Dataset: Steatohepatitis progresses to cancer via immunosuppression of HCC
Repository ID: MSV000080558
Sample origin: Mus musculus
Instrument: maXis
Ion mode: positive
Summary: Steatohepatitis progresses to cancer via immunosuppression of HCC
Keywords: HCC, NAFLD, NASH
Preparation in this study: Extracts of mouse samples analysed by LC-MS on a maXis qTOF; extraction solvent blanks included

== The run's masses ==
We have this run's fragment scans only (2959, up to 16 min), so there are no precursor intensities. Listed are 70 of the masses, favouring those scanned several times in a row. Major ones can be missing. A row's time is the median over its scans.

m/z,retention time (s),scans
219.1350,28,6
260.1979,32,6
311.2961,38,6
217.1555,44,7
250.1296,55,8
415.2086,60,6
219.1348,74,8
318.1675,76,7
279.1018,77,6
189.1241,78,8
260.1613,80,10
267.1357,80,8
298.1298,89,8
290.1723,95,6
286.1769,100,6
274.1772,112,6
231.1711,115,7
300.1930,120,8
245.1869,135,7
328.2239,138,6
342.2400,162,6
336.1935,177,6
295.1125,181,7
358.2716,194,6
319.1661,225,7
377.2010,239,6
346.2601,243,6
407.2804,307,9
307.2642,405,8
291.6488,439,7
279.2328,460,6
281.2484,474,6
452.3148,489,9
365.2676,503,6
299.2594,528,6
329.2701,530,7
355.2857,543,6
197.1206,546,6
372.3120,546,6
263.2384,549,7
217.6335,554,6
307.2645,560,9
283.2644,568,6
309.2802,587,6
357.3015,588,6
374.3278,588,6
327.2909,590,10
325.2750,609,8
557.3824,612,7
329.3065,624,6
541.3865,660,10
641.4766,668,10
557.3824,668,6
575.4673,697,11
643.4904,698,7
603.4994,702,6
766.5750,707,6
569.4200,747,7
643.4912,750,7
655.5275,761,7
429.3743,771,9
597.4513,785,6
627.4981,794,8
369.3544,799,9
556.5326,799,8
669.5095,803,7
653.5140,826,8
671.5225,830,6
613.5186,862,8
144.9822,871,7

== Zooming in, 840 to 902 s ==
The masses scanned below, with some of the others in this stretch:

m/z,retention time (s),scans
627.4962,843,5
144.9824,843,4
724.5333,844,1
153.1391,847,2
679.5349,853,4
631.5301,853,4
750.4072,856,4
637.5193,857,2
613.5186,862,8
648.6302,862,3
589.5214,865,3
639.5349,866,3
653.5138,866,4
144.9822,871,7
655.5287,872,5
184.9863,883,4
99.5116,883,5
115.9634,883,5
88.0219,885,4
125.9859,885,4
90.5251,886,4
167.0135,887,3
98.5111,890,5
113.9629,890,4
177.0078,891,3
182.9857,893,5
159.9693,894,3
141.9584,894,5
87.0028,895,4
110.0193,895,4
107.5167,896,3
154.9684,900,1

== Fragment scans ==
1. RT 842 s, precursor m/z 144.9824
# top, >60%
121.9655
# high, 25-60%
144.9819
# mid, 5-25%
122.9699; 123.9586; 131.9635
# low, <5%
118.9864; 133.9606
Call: Reads as inorganic or metal-containing ion.

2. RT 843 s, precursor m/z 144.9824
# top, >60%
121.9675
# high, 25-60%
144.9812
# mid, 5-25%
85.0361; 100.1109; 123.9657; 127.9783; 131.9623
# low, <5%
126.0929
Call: Reads as inorganic or metal-containing ion.

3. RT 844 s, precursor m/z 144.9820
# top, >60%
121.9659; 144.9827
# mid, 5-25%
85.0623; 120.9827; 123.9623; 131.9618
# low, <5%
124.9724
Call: Reads as inorganic or metal-containing ion.

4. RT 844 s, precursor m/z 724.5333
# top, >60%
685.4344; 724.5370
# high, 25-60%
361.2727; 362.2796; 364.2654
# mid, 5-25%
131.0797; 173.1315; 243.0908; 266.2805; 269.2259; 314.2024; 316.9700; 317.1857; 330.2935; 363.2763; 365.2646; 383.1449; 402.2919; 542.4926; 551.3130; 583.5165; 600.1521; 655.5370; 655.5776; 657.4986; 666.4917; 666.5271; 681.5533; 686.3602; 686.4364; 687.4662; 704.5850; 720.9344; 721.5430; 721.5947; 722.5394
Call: Best ion formula, uncertain: C41H75NO7P+. This scan alone may not settle the call.

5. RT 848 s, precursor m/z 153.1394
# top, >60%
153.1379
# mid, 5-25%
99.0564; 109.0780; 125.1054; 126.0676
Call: Ion formula C9H17N2+; adduct and structure open.

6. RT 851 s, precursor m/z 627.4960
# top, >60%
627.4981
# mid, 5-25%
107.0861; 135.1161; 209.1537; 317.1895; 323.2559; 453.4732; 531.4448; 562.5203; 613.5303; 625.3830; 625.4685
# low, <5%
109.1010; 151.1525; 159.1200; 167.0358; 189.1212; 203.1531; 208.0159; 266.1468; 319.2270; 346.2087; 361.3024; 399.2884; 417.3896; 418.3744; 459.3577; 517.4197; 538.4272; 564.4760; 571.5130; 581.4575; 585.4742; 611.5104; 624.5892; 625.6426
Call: By mass alone: 135.1161 C10H15+, 109.1010 C8H13+.

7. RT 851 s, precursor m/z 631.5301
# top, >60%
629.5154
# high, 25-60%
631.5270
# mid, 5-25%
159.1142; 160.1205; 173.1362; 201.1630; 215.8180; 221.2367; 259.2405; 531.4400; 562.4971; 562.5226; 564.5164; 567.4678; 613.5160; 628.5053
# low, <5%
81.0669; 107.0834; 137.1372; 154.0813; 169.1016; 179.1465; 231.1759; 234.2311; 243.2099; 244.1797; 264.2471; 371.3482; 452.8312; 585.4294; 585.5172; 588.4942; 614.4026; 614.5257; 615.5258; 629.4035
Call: Best ion formula, uncertain: C40H71O5+.

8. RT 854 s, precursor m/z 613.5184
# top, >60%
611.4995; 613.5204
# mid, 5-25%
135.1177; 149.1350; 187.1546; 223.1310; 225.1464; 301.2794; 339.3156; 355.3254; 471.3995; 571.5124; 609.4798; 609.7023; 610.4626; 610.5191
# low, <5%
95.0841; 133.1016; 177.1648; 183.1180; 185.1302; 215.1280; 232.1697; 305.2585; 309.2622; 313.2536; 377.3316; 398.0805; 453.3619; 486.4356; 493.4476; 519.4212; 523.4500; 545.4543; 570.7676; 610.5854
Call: Best ion formula, uncertain: C40H69O4+. This scan alone may not settle the call.

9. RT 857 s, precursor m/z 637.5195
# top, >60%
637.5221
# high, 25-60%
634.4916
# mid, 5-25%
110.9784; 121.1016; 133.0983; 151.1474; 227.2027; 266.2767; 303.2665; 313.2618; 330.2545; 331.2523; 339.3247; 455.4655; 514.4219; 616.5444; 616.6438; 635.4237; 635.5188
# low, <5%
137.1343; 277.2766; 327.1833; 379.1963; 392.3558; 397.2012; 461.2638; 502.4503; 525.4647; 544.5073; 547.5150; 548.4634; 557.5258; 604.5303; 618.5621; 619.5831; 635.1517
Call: By mass alone: 151.1474 C11H19+, 121.1016 C9H13+.

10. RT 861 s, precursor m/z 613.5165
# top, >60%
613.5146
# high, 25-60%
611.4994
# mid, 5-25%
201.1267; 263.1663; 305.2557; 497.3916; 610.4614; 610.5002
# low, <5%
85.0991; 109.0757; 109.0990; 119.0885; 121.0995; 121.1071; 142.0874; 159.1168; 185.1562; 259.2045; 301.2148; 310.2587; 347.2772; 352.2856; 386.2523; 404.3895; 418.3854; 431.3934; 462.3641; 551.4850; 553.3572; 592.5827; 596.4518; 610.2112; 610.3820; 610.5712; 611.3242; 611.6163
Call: By mass alone: 159.1168 C12H15+, 109.0757 C6H9N2+. Tentative formulas, best first: C35H69N2O6+ 0.14.

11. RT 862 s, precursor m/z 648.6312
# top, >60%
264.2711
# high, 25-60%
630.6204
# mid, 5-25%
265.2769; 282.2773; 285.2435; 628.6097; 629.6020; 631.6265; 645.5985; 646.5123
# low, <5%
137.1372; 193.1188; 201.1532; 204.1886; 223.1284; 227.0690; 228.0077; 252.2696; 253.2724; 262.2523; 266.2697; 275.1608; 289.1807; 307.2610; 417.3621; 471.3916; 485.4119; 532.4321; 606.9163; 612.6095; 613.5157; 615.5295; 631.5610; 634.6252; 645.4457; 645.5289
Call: Ion formula C42H82NO3+; adduct and structure open. This scan alone may not settle the call.

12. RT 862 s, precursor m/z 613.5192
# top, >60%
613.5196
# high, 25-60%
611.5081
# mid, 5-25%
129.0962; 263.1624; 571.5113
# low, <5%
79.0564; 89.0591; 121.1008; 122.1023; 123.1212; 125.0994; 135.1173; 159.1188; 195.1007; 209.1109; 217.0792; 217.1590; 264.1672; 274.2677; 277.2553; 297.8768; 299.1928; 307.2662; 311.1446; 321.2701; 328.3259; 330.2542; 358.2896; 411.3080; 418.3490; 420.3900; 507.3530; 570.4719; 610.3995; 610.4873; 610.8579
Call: Best ion formula, uncertain: C40H69O4+. This scan alone may not settle the call.

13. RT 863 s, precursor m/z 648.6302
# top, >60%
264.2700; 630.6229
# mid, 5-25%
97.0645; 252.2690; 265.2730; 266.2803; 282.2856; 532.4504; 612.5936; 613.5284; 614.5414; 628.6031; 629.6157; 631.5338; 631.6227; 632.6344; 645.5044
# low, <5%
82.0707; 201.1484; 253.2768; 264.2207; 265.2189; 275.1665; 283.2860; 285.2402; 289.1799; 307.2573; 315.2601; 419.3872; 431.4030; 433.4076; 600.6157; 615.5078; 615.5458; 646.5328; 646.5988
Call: Ion formula C42H82NO3+; adduct and structure open. This scan alone may not settle the call.

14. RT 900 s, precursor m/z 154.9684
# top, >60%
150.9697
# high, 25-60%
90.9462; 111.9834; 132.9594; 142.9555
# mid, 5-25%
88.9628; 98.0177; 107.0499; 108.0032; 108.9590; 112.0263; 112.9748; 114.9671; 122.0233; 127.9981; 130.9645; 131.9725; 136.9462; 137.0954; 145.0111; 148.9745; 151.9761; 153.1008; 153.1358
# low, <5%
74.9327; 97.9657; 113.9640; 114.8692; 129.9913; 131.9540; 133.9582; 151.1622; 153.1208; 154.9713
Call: Reads as inorganic or metal-containing ion.

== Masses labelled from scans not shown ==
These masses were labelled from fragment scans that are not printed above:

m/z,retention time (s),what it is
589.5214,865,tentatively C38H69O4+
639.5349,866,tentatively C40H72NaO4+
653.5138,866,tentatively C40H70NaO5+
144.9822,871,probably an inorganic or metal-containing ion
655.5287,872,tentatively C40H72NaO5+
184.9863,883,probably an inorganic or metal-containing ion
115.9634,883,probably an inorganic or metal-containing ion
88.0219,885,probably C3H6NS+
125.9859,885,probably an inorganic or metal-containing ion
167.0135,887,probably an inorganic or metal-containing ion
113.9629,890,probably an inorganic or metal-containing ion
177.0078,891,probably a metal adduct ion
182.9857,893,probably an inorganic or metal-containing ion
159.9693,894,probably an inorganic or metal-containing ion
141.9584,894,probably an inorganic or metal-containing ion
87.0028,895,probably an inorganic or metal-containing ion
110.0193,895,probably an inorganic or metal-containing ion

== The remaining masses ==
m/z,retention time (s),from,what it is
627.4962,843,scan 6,no label
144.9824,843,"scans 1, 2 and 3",probably an inorganic or metal-containing ion
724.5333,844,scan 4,tentatively C41H75NO7P+
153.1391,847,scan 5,probably C9H17N2+
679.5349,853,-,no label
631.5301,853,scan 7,tentatively C40H71O5+
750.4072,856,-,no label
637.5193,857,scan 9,no label
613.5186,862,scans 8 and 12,tentatively C40H69O4+
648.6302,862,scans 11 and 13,probably C42H82NO3+
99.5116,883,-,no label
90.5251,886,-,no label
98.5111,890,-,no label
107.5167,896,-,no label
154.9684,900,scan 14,probably an inorganic or metal-containing ion